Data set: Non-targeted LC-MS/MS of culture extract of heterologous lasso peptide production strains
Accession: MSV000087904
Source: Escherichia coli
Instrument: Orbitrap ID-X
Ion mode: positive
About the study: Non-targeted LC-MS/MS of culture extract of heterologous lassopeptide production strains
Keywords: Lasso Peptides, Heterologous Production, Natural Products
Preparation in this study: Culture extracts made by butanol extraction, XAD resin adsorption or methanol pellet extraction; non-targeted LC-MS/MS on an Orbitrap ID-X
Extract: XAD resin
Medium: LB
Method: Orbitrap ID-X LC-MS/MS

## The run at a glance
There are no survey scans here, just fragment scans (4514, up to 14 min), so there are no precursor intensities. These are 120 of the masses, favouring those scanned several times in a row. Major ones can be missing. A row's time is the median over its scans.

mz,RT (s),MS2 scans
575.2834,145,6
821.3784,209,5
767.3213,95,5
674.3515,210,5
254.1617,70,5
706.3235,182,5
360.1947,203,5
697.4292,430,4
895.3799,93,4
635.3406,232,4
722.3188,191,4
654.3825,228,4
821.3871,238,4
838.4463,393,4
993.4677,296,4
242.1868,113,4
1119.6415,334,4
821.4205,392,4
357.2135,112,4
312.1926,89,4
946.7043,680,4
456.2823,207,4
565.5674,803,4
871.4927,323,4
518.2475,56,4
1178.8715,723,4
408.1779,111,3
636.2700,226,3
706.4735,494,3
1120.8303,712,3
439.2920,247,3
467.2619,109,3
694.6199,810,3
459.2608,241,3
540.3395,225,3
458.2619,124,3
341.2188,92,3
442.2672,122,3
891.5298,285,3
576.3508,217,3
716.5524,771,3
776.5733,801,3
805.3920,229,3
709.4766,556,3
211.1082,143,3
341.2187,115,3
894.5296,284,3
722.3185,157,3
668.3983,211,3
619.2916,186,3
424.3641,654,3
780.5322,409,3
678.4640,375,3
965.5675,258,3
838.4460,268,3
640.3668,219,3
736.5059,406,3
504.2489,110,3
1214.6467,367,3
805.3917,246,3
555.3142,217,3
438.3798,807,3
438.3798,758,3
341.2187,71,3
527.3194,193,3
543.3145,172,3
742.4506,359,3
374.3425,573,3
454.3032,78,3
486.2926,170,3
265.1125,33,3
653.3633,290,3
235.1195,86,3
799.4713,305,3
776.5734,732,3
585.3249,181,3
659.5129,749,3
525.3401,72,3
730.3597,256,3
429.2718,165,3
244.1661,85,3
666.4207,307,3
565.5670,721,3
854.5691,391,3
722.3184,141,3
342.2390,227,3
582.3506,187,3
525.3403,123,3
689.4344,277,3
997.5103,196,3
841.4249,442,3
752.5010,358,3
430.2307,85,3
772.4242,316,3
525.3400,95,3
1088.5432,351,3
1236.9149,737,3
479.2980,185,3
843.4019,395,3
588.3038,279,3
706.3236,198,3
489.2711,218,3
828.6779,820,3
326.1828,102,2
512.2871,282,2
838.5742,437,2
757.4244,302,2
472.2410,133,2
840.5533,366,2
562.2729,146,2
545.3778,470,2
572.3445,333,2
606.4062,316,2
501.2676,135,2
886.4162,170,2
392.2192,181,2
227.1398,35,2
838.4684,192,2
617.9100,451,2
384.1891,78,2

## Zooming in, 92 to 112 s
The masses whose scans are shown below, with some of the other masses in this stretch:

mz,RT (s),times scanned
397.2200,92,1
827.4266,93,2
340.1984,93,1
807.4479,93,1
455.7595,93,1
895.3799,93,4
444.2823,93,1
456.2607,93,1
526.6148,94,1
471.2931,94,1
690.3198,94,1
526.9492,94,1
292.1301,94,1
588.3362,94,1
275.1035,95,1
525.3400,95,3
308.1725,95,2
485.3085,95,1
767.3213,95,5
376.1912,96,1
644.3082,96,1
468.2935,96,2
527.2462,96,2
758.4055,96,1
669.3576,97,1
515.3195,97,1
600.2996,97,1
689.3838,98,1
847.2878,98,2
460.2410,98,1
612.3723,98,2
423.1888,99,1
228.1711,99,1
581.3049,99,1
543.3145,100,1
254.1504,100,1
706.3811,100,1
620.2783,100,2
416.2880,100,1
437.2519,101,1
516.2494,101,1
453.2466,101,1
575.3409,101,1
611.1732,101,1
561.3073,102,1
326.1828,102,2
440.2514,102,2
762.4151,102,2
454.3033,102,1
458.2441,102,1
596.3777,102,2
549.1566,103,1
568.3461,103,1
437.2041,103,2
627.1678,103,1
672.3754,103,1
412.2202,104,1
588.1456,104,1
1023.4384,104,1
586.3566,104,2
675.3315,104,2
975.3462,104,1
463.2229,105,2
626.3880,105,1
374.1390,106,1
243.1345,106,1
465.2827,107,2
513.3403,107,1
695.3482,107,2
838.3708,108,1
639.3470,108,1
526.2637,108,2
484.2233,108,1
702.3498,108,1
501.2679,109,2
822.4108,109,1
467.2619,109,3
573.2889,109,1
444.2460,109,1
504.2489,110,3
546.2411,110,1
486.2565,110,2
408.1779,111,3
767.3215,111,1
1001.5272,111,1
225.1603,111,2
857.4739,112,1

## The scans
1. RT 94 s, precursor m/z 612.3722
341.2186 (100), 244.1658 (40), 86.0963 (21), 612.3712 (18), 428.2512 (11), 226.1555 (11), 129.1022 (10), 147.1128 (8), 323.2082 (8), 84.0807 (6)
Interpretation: Assigned product ions: 244.1658 C11H22N3O3+, 86.0963 C5H12N+. C28H50N7O8+; most likely C28H49N7O8 as [M+H]+. No structure assigned. Estimated probability 1.00.

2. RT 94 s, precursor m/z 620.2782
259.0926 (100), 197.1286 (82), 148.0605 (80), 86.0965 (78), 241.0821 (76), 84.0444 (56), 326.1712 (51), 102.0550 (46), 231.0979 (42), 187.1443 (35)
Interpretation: Assigned product ions: 259.0926 C10H15N2O6+, 241.0821 C10H13N2O5+, 197.1286 C10H17N2O2+, 148.0605 C5H10NO4+, 86.0965 C5H12N+, 84.0444 C4H6NO+. C25H42N5O13+; most likely C25H41N5O13 as [M+H]+. No structure assigned. Estimated probability 0.98.
Ranked candidates for C25H41N5O13 [M+H]+: CC(C)CC(N)C(=O)NC(C(=O)NC(CCC(=O)O)C(=O)NC(CCC(=O)O)C(=O)NC(CCC(=O)O)C(=O)O)C(C)O (in silico) (0.09) | CCC(C)C(N)C(=O)NC(C(=O)NC(CCC(=O)O)C(=O)NC(CCC(=O)O)C(=O)NC(CCC(=O)O)C(=O)O)C(C)O (in silico) (0.04) | something else (0.87)

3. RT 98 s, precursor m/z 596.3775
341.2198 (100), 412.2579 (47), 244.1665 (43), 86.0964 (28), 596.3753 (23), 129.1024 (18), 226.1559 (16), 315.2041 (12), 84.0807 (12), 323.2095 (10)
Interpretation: Peaks explained: 244.1665 C11H22N3O3+, 129.1024 C6H13N2O+, 86.0964 C5H12N+. C28H50N7O7+; most likely C28H49N7O7 as [M+H]+. No structure assigned. Estimated probability 0.98.

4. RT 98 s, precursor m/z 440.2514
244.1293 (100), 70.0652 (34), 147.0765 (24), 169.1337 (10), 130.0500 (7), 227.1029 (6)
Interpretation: Fragment formulas: 244.1293 C10H18N3O4+, 70.0652 C4H8N+. C20H34N5O6+; most likely C20H33N5O6 as [M+H]+. No structure assigned. Estimated probability 1.00.
Ranked candidates for C20H33N5O6 [M+H]+: CC(C)C(NC(=O)C1CCCN1)C(=O)N1CCCC1C(=O)NC(CCC(N)=O)C(=O)O (in silico) (0.22) | something else (0.78)

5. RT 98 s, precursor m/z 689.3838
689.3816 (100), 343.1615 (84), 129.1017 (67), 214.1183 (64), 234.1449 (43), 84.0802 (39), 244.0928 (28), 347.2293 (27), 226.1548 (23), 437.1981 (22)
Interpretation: Peaks explained: 234.1449 C9H20N3O4+, 214.1183 C9H16N3O3+, 129.1017 C6H13N2O+, 84.0802 C5H10N+. C29H53N8O11+; most likely C29H52N8O11 as [M+H]+. No structure assigned. Estimated probability 0.99.

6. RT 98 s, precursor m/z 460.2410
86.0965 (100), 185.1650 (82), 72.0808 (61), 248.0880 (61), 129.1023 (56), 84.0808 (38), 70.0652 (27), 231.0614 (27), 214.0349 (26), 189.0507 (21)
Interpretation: Peaks explained: 248.0880 C8H14N3O6+, 185.1650 C10H21N2O+, 86.0965 C5H12N+, 72.0808 C4H10N+. C19H34N5O8+; most likely C19H33N5O8 as [M+H]+. No structure assigned. Estimated probability 0.98.

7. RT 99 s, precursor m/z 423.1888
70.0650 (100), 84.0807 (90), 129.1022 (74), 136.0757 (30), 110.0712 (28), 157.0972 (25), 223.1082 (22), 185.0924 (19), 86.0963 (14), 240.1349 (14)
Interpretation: Low-mass fragments fit 136.0757 C8H10NO+, 129.1022 C6H13N2O+, 110.0712 C5H8N3+, 84.0807 C5H10N+, 70.0650 C4H8N+. Possible markers: 136.0757 (tyrosine immonium), 110.0712 (histidine immonium), 84.0807 (lysine or pipecolate immonium). Tentative formulas, best first: C19H27N4O7+ 0.25.

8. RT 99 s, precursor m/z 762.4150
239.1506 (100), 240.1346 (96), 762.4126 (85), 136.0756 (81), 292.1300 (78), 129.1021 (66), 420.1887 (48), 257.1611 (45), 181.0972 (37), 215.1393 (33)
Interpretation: Fragments: 257.1611 C11H21N4O3+, 240.1346 C11H18N3O3+, 239.1506 C11H19N4O2+, 181.0972 C9H13N2O2+, 136.0756 C8H10NO+, 129.1021 C6H13N2O+. C35H56N9O10+; most likely C35H55N9O10 as [M+H]+. No structure assigned. Estimated probability 0.91.
Ranked candidates for C35H55N9O10 [M+H]+: CC(C)C(NC(=O)C1CCCN1C(=O)C(CCCCN)NC(=O)C(CCC(N)=O)NC(=O)C(CCC(N)=O)NC(=O)C(N)Cc1ccc(O)cc1)C(=O)O (in silico) (0.21) | something else (0.79)

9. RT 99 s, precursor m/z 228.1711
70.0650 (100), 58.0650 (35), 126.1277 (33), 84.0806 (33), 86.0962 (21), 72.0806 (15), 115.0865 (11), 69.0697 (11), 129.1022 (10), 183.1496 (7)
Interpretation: Peaks explained: 126.1277 C8H16N+, 86.0962 C5H12N+, 84.0806 C5H10N+, 72.0806 C4H10N+, 70.0650 C4H8N+, 58.0650 C3H8N+. Ion formula C11H22N3O2+; adduct and structure open. Estimated probability 0.91.

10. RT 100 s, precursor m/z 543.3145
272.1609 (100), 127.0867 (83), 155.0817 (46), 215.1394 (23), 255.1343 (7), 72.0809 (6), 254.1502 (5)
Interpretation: Ion formula C24H43N6O8+; adduct and structure open. Estimated probability 0.99.

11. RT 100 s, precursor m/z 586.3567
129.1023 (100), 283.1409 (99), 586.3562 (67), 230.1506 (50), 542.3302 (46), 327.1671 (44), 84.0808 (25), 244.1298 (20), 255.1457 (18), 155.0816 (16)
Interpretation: Fragments: 542.3302 C24H44N7O7+, 283.1409 C12H19N4O4+, 230.1506 C10H20N3O3+, 129.1023 C6H13N2O+. C26H48N7O8+; most likely C26H47N7O8 as [M+H]+. No structure assigned. Estimated probability 0.93.

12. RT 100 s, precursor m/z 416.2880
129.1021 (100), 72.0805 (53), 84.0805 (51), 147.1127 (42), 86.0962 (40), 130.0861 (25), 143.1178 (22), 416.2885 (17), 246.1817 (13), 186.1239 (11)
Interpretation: Assigned product ions: 129.1021 C6H13N2O+, 72.0805 C4H10N+. C19H38N5O5+; most likely C19H37N5O5 as [M+H]+. No structure assigned. Estimated probability 0.98. Likely class: Polypeptides.

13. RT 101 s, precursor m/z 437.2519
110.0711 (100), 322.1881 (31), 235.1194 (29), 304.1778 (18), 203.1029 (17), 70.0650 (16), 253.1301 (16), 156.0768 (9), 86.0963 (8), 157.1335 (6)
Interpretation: Assigned ions: 322.1881 C15H24N5O3+, 304.1778 C15H22N5O2+, 235.1194 C11H15N4O2+, 203.1029 C8H15N2O4+, 110.0711 C5H8N3+, 70.0650 C4H8N+. C20H33N6O5+; most likely C20H32N6O5 as [M+H]+. No structure assigned. Estimated probability 1.00.
Ranked candidates for C20H32N6O5 [M+H]+: CC(C)CC(NC(=O)C(C)N)C(=O)NC(Cc1cnc[nH]1)C(=O)N1CCCC1C(=O)O (in silico) (0.15) | something else (0.85)

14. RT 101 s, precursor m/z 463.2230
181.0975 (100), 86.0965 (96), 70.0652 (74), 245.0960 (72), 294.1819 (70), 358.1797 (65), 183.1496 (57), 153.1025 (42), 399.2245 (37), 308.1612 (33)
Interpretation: Assigned ions: 358.1797 C16H28N3O4S+, 294.1819 C15H24N3O3+, 183.1496 C10H19N2O+, 181.0975 C9H13N2O2+, 86.0965 C5H12N+, 70.0652 C4H8N+. C19H35N4O7S+; most likely C19H34N4O7S as [M+H]+. No structure assigned. Estimated probability 0.99.
Ranked candidates for C19H34N4O7S [M+H]+: CCC(C)C(NC(=O)C1CCCN1C(=O)C(N)CCS(C)=O)C(=O)NC(CO)C(=O)O (in silico) (0.16) | something else (0.84)

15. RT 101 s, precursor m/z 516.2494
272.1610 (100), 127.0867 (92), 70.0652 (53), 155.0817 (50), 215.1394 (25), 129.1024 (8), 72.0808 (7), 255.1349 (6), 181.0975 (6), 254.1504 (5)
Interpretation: Peaks explained: 272.1610 C12H22N3O4+, 127.0867 C6H11N2O+, 70.0652 C4H8N+. Ion formula C22H38N5O7S+; adduct and structure open. Estimated probability 0.95.

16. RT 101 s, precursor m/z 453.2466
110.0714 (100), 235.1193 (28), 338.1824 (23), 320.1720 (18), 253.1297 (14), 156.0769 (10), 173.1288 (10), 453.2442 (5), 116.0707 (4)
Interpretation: Assigned ions: 235.1193 C11H15N4O2+, 110.0714 C5H8N3+. C20H33N6O6+; most likely C20H32N6O6 as [M+H]+. No structure assigned. Estimated probability 1.00. Likely class: Polypeptides.

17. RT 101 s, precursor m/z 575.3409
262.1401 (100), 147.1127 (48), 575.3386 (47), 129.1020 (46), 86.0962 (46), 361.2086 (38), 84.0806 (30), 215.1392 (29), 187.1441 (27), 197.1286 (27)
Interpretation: Peaks explained: 262.1401 C10H20N3O5+, 147.1127 C6H15N2O2+, 129.1020 C6H13N2O+, 86.0962 C5H12N+. C25H47N6O9+; most likely C25H46N6O9 as [M+H]+. No structure assigned. Estimated probability 0.98.

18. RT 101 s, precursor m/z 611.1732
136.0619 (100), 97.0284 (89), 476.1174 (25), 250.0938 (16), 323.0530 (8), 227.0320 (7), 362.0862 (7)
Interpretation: Assigned product ions: 136.0619 C5H6N5+, 97.0284 C5H5O2+. C21H28N10O10P+; most likely C21H27N10O10P as [M+H]+. No structure assigned. Estimated probability 0.98.

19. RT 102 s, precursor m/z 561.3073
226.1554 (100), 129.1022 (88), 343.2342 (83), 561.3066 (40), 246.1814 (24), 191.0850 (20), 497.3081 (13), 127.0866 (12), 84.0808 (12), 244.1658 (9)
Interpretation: Fragments: 226.1554 C11H20N3O2+, 129.1022 C6H13N2O+. Tentative composition C24H45N6O7S+. Estimated probability 0.54.

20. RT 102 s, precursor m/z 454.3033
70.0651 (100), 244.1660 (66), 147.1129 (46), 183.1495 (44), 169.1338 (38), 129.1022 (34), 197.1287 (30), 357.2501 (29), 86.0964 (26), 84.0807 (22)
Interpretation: Fragments: 244.1660 C11H22N3O3+, 183.1495 C10H19N2O+, 169.1338 C9H17N2O+, 147.1129 C6H15N2O2+, 129.1022 C6H13N2O+, 70.0651 C4H8N+. C22H40N5O5+; most likely C22H39N5O5 as [M+H]+. No structure assigned. Estimated probability 0.99.
Ranked candidates for C22H39N5O5 [M+H]+: CCC(C)C(NC(=O)C1CCCN1)C(=O)N1CCCC1C(=O)NC(CCCCN)C(=O)O (in silico) (0.05) | CC(C)CC(NC(=O)C1CCCN1)C(=O)N1CCCC1C(=O)NC(CCCCN)C(=O)O (in silico) (0.03) | CCC(C)C(NC(=O)C1CCCN1C(=O)C1CCCN1)C(=O)NC(CCCCN)C(=O)O (in silico) (0.03) | something else (0.89)

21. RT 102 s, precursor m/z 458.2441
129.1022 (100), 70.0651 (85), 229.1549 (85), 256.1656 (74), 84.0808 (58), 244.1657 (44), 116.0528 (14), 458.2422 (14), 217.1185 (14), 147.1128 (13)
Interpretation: C20H36N5O5S+; most likely C20H35N5O5S as [M+H]+. No structure assigned. Estimated probability 0.78.

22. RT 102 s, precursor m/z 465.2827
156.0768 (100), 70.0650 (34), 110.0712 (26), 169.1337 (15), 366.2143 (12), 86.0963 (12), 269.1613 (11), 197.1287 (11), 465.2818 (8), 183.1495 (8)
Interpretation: Fragment formulas: 169.1337 C9H17N2O+, 156.0768 C6H10N3O2+, 110.0712 C5H8N3+, 70.0650 C4H8N+. C22H37N6O5+; most likely C22H36N6O5 as [M+H]+. No structure assigned. Estimated probability 1.00.

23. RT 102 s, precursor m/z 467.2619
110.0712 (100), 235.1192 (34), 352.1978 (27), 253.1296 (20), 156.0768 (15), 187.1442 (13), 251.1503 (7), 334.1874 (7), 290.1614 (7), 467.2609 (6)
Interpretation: Peaks explained: 235.1192 C11H15N4O2+, 110.0712 C5H8N3+. C21H35N6O6+; most likely C21H34N6O6 as [M+H]+. No structure assigned. Estimated probability 0.99.
Ranked candidates for C21H34N6O6 [M+H]+: CC(C)CC(N)C(=O)NC(C(=O)NC(Cc1cnc[nH]1)C(=O)N1CCCC1C(=O)O)C(C)O (in silico) (0.08) | CCC(C)C(N)C(=O)NC(C(=O)NC(Cc1cnc[nH]1)C(=O)N1CCCC1C(=O)O)C(C)O (in silico) (0.04) | something else (0.88)

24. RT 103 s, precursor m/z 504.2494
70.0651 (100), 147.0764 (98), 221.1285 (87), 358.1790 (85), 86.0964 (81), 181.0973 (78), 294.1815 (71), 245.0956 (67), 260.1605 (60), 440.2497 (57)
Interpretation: Fragments: 147.0764 C5H11N2O3+, 70.0651 C4H8N+. C21H38N5O7S+; most likely C21H37N5O7S as [M+H]+. No structure assigned. Estimated probability 0.98. Likely class: Polypeptides.

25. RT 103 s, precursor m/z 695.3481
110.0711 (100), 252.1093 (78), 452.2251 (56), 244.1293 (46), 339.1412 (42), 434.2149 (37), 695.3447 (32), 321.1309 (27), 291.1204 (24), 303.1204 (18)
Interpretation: Fragment formulas: 291.1204 C12H15N6O3+, 252.1093 C10H14N5O3+, 244.1293 C10H18N3O4+, 110.0711 C5H8N3+. C29H47N10O10+; most likely C29H46N10O10 as [M+H]+. No structure assigned. Estimated probability 1.00. Likely class: Polypeptides.

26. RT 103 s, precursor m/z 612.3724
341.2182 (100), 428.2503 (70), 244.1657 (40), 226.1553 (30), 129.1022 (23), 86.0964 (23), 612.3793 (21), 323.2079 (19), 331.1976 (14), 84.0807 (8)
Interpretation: Fragments: 428.2503 C19H34N5O6+, 331.1976 C14H27N4O5+, 244.1657 C11H22N3O3+, 226.1553 C11H20N3O2+, 129.1022 C6H13N2O+, 86.0964 C5H12N+. C28H50N7O8+; most likely C28H49N7O8 as [M+H]+. No structure assigned. Estimated probability 0.99.

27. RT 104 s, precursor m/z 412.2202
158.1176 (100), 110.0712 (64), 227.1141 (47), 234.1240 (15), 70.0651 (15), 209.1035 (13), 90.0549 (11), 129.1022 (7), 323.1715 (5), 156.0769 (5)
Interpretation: Peaks explained: 227.1141 C9H15N4O3+, 158.1176 C8H16NO2+, 110.0712 C5H8N3+. C18H30N5O6+; most likely C18H29N5O6 as [M+H]+. No structure assigned. Estimated probability 0.81.
Ranked candidates for C18H29N5O6 [M+H]+: CC(O)CC(=O)NC(C(=O)NC(Cc1cnc[nH]1)C(=O)NC(C)C(=O)O)C(C)C (in silico) (0.13) | something else (0.87)

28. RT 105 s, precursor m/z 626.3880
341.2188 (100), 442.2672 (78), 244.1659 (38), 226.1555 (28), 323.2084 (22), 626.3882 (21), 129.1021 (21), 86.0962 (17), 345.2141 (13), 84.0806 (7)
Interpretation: Peaks explained: 442.2672 C20H36N5O6+, 323.2084 C16H27N4O3+, 244.1659 C11H22N3O3+, 226.1555 C11H20N3O2+. C29H52N7O8+; most likely C29H51N7O8 as [M+H]+. No structure assigned. Estimated probability 0.99. Likely class: Polypeptides.

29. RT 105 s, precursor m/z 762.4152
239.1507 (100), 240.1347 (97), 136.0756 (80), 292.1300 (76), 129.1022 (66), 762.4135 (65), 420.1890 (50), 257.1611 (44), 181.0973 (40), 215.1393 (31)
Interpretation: C35H56N9O10+; most likely C35H55N9O10 as [M+H]+. No structure assigned. Estimated probability 0.91.
Ranked candidates for C35H55N9O10 [M+H]+: CC(C)C(NC(=O)C1CCCN1C(=O)C(CCCCN)NC(=O)C(CCC(N)=O)NC(=O)C(CCC(N)=O)NC(=O)C(N)Cc1ccc(O)cc1)C(=O)O (in silico) (0.21) | something else (0.79)

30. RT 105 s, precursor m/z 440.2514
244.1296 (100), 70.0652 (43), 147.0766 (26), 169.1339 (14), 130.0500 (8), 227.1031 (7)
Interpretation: Assigned product ions: 244.1296 C10H18N3O4+, 70.0652 C4H8N+. C20H34N5O6+; most likely C20H33N5O6 as [M+H]+. No structure assigned. Estimated probability 1.00. Likely class: Polypeptides.
Ranked candidates for C20H33N5O6 [M+H]+: CC(C)C(NC(=O)C1CCCN1)C(=O)N1CCCC1C(=O)NC(CCC(N)=O)C(=O)O (in silico) (0.22) | something else (0.78)

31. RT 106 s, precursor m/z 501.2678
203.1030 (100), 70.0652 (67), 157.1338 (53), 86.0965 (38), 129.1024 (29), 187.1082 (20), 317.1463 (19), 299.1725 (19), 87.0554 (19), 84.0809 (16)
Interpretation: Assigned ions: 203.1030 C8H15N2O4+, 157.1338 C8H17N2O+, 70.0652 C4H8N+. C21H37N6O8+; most likely C21H36N6O8 as [M+H]+. No structure assigned. Estimated probability 0.98. Likely class: Polypeptides.
Ranked candidates for C21H36N6O8 [M+H]+: CC(C)CC(NC(=O)C(C)N)C(=O)NC(CC(N)=O)C(=O)N1CCCC1C(=O)NC(CO)C(=O)O (in silico) (0.16) | CC(C)CC(NC(=O)C(C)N)C(=O)NC(CC(N)=O)C(=O)NC(CO)C(=O)N1CCCC1C(=O)O (0.03) | something else (0.81)

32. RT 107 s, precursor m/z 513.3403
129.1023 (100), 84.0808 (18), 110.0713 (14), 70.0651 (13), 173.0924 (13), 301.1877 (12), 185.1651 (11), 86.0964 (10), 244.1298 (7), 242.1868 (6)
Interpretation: Assigned product ions: 301.1877 C13H25N4O4+, 173.0924 C7H13N2O3+, 129.1023 C6H13N2O+, 110.0713 C5H8N3+, 84.0808 C5H10N+, 70.0651 C4H8N+. C24H45N6O6+; most likely C24H44N6O6 as [M+H]+. No structure assigned. Estimated probability 0.99.

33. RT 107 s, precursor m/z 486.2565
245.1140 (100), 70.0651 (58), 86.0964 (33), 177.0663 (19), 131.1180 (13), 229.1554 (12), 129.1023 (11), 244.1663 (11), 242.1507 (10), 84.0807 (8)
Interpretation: Assigned product ions: 245.1140 C10H17N2O5+, 70.0651 C4H8N+. Ion formula C21H36N5O8+; adduct and structure open. Estimated probability 1.00.

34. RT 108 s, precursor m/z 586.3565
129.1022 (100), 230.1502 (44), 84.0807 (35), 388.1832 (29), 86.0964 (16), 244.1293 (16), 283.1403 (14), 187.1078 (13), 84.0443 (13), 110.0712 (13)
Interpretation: Fragments: 230.1502 C10H20N3O3+, 129.1022 C6H13N2O+. Tentative composition C26H48N7O8+. Estimated probability 0.63.

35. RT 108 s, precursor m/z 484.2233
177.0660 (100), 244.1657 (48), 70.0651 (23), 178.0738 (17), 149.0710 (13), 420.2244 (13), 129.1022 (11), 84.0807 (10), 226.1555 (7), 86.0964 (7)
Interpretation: Low-mass fragments fit 129.1022 C6H13N2O+, 86.0964 C5H12N+, 84.0807 C5H10N+, 70.0651 C4H8N+. Possible markers: 70.0651 (proline immonium). Tentative formulas, best first: C21H34N5O6S+ 0.10.

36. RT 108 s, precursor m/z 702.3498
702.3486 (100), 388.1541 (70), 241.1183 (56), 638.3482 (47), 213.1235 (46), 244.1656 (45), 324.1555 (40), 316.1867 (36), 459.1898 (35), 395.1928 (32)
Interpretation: Tentative formulas, best first: C41H47F3N3O4+ 0.84. The first would be C41H46F3N3O4 as [M+H]+. Assuming C41H47F3N3O4+: fragments: 388.1541 C24H22NO4+, 241.1183 C11H17N2O4+, 213.1235 C10H17N2O3+.

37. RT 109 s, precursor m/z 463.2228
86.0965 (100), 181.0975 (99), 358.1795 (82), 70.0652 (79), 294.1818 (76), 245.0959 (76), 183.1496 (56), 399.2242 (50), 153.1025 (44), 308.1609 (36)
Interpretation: C19H35N4O7S+; most likely C19H34N4O7S as [M+H]+. No structure assigned. Estimated probability 0.99.
Ranked candidates for C19H34N4O7S [M+H]+: CCC(C)C(NC(=O)C1CCCN1C(=O)C(N)CCS(C)=O)C(=O)NC(CO)C(=O)O (in silico) (0.16) | something else (0.84)

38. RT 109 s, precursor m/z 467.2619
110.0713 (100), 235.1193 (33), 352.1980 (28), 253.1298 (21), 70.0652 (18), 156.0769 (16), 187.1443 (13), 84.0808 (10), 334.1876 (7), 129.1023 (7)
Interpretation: Peaks explained: 352.1980 C16H26N5O4+, 253.1298 C11H17N4O3+, 235.1193 C11H15N4O2+, 156.0769 C6H10N3O2+, 110.0713 C5H8N3+, 70.0652 C4H8N+. C21H35N6O6+; most likely C21H34N6O6 as [M+H]+. No structure assigned. Estimated probability 0.98.
Ranked candidates for C21H34N6O6 [M+H]+: CC(C)CC(N)C(=O)NC(C(=O)NC(Cc1cnc[nH]1)C(=O)N1CCCC1C(=O)O)C(C)O (in silico) (0.08) | CCC(C)C(N)C(=O)NC(C(=O)NC(Cc1cnc[nH]1)C(=O)N1CCCC1C(=O)O)C(C)O (in silico) (0.04) | something else (0.88)

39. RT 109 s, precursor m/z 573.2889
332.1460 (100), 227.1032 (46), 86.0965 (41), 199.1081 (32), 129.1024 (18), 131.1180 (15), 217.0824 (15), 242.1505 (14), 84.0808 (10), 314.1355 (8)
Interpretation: Fragment formulas: 332.1460 C13H22N3O7+, 199.1081 C9H15N2O3+, 86.0965 C5H12N+. Tentative composition C24H41N6O10+. Estimated probability 0.57.

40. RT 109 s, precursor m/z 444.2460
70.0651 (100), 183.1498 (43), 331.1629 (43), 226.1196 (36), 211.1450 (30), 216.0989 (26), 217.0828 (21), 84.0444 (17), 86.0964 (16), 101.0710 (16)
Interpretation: Assigned product ions: 226.1196 C10H16N3O3+, 217.0828 C8H13N2O5+, 216.0989 C8H14N3O4+, 211.1450 C11H19N2O2+, 183.1498 C10H19N2O+, 70.0651 C4H8N+. C19H34N5O7+; most likely C19H33N5O7 as [M+H]+. No structure assigned. Estimated probability 1.00.

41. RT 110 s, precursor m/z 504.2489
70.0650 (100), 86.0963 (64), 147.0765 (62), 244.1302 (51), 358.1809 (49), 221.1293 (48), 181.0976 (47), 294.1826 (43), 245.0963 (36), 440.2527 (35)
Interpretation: Fragments: 244.1302 C10H18N3O4+, 147.0765 C5H11N2O3+, 86.0963 C5H12N+, 70.0650 C4H8N+. Tentative composition C21H38N5O7S+. Estimated probability 0.57.
Ranked candidates for C21H37N5O7S [M+H]+: CCC(C)C(NC(=O)C1CCCN1C(=O)C(N)CCS(C)=O)C(=O)NC(CCC(N)=O)C(=O)O (in silico) (0.11) | something else (0.89)

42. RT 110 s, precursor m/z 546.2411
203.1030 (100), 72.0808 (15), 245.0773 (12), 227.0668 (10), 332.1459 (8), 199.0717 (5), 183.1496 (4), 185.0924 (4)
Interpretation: Fragment formulas: 245.0773 C9H13N2O6+, 227.0668 C9H11N2O5+, 203.1030 C8H15N2O4+, 72.0808 C4H10N+. C22H36N5O11+; most likely C22H35N5O11 as [M+H]+. No structure assigned. Estimated probability 0.96.
Ranked candidates for C22H35N5O11 [M+H]+: CC(C)C(NC(=O)C(CC(=O)O)NC(=O)C(N)CCC(=O)O)C(=O)N1CCCC1C(=O)NC(CO)C(=O)O (in silico) (0.09) | CC(C)C(NC(=O)C(CCC(=O)O)NC(=O)C(N)CC(=O)O)C(=O)N1CCCC1C(=O)NC(CO)C(=O)O (in silico) (0.06) | something else (0.85)

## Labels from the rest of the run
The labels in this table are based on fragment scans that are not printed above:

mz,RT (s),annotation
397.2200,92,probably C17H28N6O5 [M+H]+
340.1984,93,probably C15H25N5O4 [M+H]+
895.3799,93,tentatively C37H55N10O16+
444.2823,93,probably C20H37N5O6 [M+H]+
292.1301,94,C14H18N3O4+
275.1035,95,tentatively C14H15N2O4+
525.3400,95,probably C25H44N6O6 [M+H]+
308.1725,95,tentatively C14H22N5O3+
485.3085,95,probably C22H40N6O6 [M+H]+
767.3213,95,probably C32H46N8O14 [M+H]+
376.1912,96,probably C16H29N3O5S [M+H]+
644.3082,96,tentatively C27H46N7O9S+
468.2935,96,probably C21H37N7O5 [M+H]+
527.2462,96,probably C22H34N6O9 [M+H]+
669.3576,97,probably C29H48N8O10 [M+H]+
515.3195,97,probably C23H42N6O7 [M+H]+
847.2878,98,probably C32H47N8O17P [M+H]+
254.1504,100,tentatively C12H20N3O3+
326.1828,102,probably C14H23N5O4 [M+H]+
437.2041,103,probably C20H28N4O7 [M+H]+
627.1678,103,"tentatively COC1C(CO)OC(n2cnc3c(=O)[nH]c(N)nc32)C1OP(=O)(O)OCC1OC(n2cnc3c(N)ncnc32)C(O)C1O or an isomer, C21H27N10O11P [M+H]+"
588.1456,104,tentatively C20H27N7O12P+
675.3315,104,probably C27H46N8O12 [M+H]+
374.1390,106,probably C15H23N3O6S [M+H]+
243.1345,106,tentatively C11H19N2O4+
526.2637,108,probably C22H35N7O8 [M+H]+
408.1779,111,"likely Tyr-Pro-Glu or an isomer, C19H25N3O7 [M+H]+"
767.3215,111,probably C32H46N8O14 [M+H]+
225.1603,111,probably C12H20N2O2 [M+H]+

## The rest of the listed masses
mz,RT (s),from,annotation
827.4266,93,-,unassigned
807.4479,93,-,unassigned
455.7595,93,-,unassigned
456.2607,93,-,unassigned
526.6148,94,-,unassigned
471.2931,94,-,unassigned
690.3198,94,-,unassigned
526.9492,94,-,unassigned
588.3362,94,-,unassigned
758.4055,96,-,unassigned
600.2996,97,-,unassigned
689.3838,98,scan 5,probably C29H52N8O11 [M+H]+
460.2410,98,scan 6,probably C19H33N5O8 [M+H]+
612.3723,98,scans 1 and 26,probably C28H49N7O8 [M+H]+
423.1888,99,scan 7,unassigned
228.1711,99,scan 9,C11H22N3O2+
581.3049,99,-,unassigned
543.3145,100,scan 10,C24H43N6O8+
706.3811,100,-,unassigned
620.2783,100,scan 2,probably C25H41N5O13 [M+H]+
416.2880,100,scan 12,probably C19H37N5O5 [M+H]+
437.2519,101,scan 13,probably C20H32N6O5 [M+H]+
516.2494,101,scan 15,C22H38N5O7S+
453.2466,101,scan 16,probably C20H32N6O6 [M+H]+
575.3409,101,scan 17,probably C25H46N6O9 [M+H]+
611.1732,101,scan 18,probably C21H27N10O10P [M+H]+
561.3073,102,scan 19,tentatively C24H45N6O7S+
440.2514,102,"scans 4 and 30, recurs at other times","probably C20H33N5O6 [M+H]+ (perhaps background, or a peak's tail)"
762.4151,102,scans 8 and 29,probably C35H55N9O10 [M+H]+
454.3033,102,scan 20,probably C22H39N5O5 [M+H]+
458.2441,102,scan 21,probably C20H35N5O5S [M+H]+
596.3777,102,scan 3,probably C28H49N7O7 [M+H]+
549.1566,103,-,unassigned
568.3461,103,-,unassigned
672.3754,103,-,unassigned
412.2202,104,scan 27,probably C18H29N5O6 [M+H]+
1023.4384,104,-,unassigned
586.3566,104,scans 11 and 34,probably C26H47N7O8 [M+H]+
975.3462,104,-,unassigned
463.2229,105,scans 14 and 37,probably C19H34N4O7S [M+H]+
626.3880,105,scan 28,probably C29H51N7O8 [M+H]+
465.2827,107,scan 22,probably C22H36N6O5 [M+H]+
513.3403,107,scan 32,probably C24H44N6O6 [M+H]+
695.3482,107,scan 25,probably C29H46N10O10 [M+H]+
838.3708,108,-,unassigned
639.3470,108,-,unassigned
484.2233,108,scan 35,unassigned
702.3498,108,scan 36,unassigned
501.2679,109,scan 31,probably C21H36N6O8 [M+H]+
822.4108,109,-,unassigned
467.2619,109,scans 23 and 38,probably C21H34N6O6 [M+H]+
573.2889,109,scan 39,tentatively C24H41N6O10+
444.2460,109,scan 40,probably C19H33N5O7 [M+H]+
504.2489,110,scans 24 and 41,probably C21H37N5O7S [M+H]+
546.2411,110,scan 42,probably C22H35N5O11 [M+H]+
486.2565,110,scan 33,C21H36N5O8+
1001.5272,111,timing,probably [2M+H]+ of the molecule that gives 501.2679 (C21H36N6O8)
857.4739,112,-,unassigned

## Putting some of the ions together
- At 109 s, 2 masses probably come from one molecule, C21H36N6O8: 501.2679 [M+H]+ and 1001.5272 [2M+H]+.